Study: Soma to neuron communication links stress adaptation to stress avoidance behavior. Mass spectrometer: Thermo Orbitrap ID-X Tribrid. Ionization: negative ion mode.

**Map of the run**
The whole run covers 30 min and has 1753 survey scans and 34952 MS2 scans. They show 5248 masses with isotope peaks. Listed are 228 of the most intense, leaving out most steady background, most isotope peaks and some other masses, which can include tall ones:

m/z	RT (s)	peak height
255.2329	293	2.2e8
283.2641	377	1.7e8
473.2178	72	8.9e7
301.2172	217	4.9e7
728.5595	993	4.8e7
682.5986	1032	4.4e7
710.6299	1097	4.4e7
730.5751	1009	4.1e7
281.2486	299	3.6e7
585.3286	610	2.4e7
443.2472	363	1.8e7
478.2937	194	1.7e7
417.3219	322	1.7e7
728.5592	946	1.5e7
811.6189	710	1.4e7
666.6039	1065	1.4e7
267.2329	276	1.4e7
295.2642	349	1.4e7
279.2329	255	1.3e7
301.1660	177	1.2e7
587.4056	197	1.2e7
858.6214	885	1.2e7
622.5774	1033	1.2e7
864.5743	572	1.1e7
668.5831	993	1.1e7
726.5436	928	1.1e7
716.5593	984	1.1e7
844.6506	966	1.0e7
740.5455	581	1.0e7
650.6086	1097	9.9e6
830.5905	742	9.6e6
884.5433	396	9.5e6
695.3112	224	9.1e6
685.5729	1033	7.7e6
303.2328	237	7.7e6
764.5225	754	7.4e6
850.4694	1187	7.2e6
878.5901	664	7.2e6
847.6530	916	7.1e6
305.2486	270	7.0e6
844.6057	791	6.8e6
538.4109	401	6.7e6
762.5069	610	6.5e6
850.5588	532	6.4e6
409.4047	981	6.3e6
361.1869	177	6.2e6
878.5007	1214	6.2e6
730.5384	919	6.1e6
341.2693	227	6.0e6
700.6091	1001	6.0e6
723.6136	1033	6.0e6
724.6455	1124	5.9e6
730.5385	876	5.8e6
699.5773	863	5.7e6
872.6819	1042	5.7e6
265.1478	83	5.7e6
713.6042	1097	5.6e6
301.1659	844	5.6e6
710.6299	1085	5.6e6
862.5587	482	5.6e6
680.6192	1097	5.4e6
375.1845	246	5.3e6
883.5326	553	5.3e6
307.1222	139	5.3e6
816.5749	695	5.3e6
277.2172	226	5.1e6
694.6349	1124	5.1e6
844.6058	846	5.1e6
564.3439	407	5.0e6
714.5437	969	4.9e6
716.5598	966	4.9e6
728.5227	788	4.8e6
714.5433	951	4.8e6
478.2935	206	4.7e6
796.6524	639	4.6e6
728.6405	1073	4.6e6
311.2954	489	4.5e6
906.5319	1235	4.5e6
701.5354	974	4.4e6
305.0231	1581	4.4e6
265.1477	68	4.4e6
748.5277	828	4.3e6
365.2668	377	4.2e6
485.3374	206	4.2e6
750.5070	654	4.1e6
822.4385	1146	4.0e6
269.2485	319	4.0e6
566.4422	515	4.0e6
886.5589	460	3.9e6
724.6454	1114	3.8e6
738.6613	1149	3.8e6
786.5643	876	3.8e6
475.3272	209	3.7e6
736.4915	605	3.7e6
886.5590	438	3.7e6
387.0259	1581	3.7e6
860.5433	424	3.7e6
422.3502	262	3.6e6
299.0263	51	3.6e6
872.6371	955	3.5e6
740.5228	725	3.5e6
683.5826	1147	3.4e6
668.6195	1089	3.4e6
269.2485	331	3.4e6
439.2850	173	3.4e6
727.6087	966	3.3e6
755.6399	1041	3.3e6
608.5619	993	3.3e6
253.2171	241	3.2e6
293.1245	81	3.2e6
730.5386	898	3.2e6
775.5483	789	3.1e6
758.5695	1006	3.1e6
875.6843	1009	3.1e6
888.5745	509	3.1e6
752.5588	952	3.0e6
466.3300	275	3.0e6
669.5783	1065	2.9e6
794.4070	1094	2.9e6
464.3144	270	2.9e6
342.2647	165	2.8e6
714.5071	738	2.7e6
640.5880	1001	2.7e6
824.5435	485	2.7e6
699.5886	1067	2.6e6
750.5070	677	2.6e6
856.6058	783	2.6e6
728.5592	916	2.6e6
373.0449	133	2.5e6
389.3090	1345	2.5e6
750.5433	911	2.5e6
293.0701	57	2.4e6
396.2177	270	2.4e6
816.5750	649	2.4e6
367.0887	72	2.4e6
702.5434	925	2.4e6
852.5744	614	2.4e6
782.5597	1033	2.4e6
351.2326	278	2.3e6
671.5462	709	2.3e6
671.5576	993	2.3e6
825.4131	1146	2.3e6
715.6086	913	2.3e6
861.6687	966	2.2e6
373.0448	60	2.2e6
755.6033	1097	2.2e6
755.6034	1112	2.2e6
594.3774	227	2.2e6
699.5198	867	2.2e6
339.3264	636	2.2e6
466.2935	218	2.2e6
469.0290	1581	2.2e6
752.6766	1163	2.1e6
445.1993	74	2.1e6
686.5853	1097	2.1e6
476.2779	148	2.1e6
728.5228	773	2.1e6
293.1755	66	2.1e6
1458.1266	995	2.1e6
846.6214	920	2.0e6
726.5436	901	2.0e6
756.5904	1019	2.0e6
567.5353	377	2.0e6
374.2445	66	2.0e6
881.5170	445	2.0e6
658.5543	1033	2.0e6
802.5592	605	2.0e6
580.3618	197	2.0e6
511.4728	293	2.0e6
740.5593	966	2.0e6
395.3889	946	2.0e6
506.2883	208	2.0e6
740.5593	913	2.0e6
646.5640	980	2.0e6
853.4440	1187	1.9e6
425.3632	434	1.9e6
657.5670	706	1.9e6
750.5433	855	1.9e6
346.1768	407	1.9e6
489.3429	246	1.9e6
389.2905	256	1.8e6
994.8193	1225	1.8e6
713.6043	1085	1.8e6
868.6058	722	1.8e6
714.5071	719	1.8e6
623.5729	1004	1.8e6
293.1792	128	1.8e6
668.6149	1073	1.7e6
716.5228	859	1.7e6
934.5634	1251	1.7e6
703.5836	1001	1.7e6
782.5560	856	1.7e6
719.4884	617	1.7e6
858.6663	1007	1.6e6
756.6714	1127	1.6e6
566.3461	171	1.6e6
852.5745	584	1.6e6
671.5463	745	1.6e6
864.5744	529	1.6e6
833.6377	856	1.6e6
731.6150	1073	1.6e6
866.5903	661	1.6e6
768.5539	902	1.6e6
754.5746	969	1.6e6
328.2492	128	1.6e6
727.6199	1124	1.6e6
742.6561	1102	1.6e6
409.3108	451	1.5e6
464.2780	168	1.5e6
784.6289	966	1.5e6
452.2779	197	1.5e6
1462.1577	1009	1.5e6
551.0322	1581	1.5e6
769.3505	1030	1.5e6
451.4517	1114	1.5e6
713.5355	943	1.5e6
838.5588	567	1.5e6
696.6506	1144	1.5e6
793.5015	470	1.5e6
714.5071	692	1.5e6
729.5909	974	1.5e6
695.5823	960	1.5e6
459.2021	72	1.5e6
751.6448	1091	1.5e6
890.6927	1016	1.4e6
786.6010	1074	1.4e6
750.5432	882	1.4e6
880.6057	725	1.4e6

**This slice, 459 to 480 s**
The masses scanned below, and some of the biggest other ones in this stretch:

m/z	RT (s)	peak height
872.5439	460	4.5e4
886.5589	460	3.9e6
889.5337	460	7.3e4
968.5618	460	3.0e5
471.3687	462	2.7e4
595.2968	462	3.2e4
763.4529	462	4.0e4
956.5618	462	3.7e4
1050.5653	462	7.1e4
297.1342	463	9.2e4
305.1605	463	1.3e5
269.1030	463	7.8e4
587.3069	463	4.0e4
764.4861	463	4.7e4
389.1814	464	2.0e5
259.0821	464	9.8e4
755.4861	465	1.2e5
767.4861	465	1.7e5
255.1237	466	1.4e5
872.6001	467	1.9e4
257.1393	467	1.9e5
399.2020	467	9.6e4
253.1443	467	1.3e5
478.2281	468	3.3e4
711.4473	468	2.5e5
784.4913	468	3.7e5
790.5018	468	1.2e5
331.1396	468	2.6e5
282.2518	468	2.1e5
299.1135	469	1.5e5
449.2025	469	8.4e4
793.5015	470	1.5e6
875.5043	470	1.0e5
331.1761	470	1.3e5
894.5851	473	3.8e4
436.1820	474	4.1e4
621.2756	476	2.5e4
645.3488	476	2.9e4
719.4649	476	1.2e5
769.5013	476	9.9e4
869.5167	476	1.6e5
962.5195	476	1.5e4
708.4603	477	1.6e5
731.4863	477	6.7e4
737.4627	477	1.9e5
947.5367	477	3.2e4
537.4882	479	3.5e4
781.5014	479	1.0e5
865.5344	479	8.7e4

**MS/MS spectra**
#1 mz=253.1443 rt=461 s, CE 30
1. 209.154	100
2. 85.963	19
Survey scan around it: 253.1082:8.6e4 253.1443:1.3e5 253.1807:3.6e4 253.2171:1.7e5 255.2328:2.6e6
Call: C14H21O4-; most likely C14H22O4 as [M-H]-. No structure assigned. A better scan would help confirm this. Estimated probability 0.74. The spectrum may be mixed.
Chance of each structure for C14H22O4 [M-H]-:
- C=C1C(=O)OC(CCCCCCCC)C1C(=O)O: 0.23
- 4-methyl-2-octyl-5-oxo-2H-furan-3-carboxylic acid, CCCCCCCCC1OC(=O)C(C)=C1C(=O)O: 0.03
- something else: 0.74
Annotated peaks:
- 209.154 C13H21O2- (loss of CO2)

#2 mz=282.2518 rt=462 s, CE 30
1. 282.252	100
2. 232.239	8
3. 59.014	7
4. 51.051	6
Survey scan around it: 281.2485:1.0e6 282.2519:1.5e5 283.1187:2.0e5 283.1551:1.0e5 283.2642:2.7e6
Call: Tentative composition C18H33O2-. The selected precursor is its M+1 isotope peak.

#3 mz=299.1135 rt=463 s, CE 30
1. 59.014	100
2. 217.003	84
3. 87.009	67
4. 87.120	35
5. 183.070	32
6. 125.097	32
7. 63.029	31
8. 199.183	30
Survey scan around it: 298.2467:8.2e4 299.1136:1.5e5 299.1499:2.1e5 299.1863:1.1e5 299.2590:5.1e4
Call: Tentative composition C14H19O7-. A better scan would help confirm this. The spectrum may be mixed.

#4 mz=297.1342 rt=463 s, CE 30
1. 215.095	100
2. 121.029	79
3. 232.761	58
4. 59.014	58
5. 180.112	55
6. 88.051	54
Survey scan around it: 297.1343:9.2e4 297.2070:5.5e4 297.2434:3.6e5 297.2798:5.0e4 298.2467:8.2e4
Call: The ion is C15H21O6-. A better scan would help confirm this. The spectrum may be mixed.

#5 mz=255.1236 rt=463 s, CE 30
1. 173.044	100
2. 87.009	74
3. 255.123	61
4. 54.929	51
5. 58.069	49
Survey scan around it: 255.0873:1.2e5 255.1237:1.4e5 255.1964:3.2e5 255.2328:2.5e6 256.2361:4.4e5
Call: The ion is C13H19O5-. A better scan would help confirm this. The spectrum may be mixed.

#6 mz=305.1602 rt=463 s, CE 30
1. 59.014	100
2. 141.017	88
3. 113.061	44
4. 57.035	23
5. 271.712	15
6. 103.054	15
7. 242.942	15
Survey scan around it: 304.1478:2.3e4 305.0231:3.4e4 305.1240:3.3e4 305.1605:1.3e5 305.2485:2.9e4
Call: Tentative composition C14H25O7-. A better scan would help confirm this. Estimated probability 0.84.
Annotated peaks:
- 57.035 C3H5O-
- 59.014 C2H3O2-
- 113.061 C6H9O2-

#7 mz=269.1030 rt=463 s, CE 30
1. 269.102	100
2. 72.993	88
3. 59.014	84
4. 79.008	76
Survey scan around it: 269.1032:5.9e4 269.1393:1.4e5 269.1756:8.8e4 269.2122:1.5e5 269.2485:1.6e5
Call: Tentative composition C13H17O6-. Estimated probability 0.54. The spectrum may be mixed.
Annotated peaks:
- 59.014 C2H3O2-
- 72.993 C2HO3-
- 269.102 C13H17O6- (precursor)

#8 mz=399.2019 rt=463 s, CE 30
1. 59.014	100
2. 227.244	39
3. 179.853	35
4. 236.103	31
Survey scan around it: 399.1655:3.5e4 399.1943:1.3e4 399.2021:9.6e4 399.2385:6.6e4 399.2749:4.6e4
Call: Tentative composition C20H31O8-. The spectrum may be mixed.

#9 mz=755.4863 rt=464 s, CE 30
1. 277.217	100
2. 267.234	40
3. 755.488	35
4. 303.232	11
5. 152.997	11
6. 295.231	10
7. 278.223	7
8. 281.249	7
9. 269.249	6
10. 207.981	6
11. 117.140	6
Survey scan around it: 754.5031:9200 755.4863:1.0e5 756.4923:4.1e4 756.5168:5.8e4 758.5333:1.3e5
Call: Fragments are those of a phosphatidylglycerol (or its isomer BMP). Mass fits PG 17:1_18:3, C41H73O10P, as [M-H]-. Chain lengths come from the fragments; sn-positions and double-bond positions are open.
Annotated peaks:
- 152.997 C3H6O5P-
- 269.249 C17H33O2-
- 277.217 C18H29O2-
- 281.249 C18H33O2-
- 303.232 C20H31O2-
- 755.488 C41H72O10P- (precursor)

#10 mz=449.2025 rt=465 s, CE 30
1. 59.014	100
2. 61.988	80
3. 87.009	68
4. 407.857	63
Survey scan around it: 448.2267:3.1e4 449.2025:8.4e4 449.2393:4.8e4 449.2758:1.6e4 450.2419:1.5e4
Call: The ion is C20H33O11-. This ion alone may not settle the call. Estimated probability 0.90.
Annotated peaks:
- 59.014 C2H3O2-
- 87.009 C3H3O3-

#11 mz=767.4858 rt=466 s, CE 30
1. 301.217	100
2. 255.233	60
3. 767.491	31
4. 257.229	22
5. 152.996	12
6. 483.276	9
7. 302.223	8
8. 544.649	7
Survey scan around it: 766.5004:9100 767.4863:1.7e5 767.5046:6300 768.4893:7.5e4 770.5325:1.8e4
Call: PG 16:0_20:5, C42H73O10P, [M-H]-; phosphatidylglycerol (or its isomer BMP) by its class-specific fragments. Double-bond positions are not determined.
Annotated peaks:
- 152.996 C3H6O5P-
- 255.233 C16H31O2-
- 301.217 C20H29O2-
- 767.491 C42H72O10P- (precursor)

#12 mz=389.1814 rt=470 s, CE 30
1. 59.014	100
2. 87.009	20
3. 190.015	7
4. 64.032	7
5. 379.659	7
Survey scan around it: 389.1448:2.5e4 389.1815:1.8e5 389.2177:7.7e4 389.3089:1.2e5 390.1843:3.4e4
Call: The ion is C18H29O9-. Estimated probability 0.93.
Annotated peaks:
- 59.014 C2H3O2-
- 87.009 C3H3O3-

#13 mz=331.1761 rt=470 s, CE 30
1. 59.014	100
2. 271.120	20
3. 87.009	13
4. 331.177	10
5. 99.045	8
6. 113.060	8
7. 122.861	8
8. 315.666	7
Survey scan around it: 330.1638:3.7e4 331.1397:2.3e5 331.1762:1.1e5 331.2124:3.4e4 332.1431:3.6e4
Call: The ion is C16H27O7-. Estimated probability 0.98.
Annotated peaks:
- 59.014 C2H3O2-
- 87.009 C3H3O3-
- 99.045 C5H7O2-
- 331.177 C16H27O7- (precursor)

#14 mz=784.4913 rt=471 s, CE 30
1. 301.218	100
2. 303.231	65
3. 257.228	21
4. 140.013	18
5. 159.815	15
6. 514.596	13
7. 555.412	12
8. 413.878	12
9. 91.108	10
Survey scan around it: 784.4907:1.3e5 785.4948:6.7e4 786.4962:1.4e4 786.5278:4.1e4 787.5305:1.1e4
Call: PE 20:4_20:5, C45H72NO8P, [M-H]-; phosphatidylethanolamine by its class-specific fragments.
Annotated peaks:
- 257.228 C19H29-
- 301.218 C20H29O2-

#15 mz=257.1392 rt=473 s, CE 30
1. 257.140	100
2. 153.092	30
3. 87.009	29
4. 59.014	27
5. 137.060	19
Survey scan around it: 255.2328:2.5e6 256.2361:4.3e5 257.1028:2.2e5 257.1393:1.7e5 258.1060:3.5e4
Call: The ion is C13H21O5-. Estimated probability 0.97.
Annotated peaks:
- 59.014 C2H3O2-
- 87.009 C3H3O3-
- 137.060 C8H9O2-
- 153.092 C9H13O2-
- 257.140 C13H21O5- (precursor)

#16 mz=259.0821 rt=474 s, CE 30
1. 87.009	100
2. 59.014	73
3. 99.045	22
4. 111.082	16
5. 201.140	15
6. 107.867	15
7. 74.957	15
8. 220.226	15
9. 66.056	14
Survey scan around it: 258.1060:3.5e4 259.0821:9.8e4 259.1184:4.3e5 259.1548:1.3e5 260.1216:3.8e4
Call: The ion is C11H15O7-. Estimated probability 0.99.
Annotated peaks:
- 59.014 C2H3O2-
- 87.009 C3H3O3-
- 99.045 C5H7O2-
- 111.082 C7H11O-

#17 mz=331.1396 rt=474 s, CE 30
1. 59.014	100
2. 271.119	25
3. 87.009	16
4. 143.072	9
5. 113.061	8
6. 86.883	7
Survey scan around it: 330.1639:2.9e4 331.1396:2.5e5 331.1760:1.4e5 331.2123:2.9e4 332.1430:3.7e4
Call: The ion is C15H23O8-. Estimated probability 0.99.
Annotated peaks:
- 59.014 C2H3O2-
- 87.009 C3H3O3-
- 113.061 C6H9O2-
- 143.072 C7H11O3-
- 271.119 C13H19O6- (loss of C2H4O2)

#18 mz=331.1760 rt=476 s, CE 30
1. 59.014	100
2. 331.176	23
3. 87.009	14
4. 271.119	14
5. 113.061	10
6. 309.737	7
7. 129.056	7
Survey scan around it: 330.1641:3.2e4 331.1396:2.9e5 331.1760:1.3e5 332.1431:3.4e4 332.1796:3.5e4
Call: The ion is C16H27O7-. Estimated probability 0.98.
Annotated peaks:
- 59.014 C2H3O2-
- 87.009 C3H3O3-
- 113.061 C6H9O2-
- 129.056 C6H9O3-
- 271.119 C13H19O6- (loss of C3H8O)
- 331.176 C16H27O7- (precursor)

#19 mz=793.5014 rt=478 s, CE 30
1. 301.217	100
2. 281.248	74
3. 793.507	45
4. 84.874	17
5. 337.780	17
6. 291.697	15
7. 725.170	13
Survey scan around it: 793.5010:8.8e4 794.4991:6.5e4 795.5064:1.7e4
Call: C44H74O10P-; most likely C44H75O10P as [M-H]-. No structure assigned. Estimated probability 0.91.
Annotated peaks:
- 281.248 C18H33O2-
- 301.217 C20H29O2-
- 793.507 C44H74O10P- (precursor)

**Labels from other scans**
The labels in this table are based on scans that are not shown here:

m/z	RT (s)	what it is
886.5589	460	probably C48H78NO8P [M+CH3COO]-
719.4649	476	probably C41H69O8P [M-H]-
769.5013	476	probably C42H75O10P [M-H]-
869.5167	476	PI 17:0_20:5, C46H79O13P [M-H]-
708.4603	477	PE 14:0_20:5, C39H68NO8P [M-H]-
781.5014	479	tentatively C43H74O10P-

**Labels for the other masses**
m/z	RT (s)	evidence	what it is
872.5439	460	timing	probably [M+HCOO]- of the molecule that gives 886.5589 (C48H78NO8P)
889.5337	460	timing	probably [M+NO3]- of the molecule that gives 886.5589 (C48H78NO8P)
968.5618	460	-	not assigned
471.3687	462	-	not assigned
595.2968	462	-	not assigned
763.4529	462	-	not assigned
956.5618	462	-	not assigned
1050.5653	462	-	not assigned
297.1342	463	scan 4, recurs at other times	probably C15H21O6- (the spectrum may be mixed) (perhaps background, or a peak's tail)
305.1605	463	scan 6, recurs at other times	tentatively C14H25O7- (perhaps background, or a peak's tail)
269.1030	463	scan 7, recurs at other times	tentatively C13H17O6- (the spectrum may be mixed) (perhaps background, or a peak's tail)
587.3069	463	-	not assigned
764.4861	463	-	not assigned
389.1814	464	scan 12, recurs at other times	C18H29O9- (perhaps background, or a peak's tail)
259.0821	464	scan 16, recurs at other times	C11H15O7- (perhaps background, or a peak's tail)
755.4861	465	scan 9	PG 17:1_18:3 or its isomer BMP, C41H73O10P [M-H]-
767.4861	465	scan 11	PG 16:0_20:5 or its isomer BMP, C42H73O10P [M-H]-
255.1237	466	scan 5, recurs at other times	probably C13H19O5- (the spectrum may be mixed) (perhaps background, or a peak's tail)
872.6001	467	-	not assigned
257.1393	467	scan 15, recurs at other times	C13H21O5- (perhaps background, or a peak's tail)
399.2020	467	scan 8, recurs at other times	tentatively C20H31O8- (the spectrum may be mixed) (perhaps background, or a peak's tail)
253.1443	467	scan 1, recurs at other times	probably C14H22O4 [M-H]- (the spectrum may be mixed) (perhaps background, or a peak's tail)
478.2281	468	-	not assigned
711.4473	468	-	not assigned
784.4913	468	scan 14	PE 20:4_20:5, C45H72NO8P [M-H]-
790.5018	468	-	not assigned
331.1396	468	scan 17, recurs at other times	C15H23O8- (perhaps background, or a peak's tail)
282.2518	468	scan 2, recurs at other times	perhaps an isotope peak of C18H33O2- (perhaps background, or a peak's tail)
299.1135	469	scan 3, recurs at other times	tentatively C14H19O7- (the spectrum may be mixed) (perhaps background, or a peak's tail)
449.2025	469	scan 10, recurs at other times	probably C20H33O11- (perhaps background, or a peak's tail)
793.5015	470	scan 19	probably C44H75O10P [M-H]-
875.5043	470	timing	probably [M-H+CH3COONa]- of the molecule that gives 793.5015 (C44H75O10P)
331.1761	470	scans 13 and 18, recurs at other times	C16H27O7- (perhaps background, or a peak's tail)
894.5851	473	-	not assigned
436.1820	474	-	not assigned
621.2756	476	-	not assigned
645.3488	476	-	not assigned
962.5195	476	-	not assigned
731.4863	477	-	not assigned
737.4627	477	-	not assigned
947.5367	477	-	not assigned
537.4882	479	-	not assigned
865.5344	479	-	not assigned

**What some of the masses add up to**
- At 460 s, 3 masses probably come from one molecule, C48H78NO8P: 886.5589 [M+CH3COO]-, 872.5439 [M+HCOO]- and 889.5337 [M+NO3]-.
- At 470 s, 2 masses probably come from one molecule, C44H75O10P: 793.5015 [M-H]- and 875.5043 [M-H+CH3COONa]-.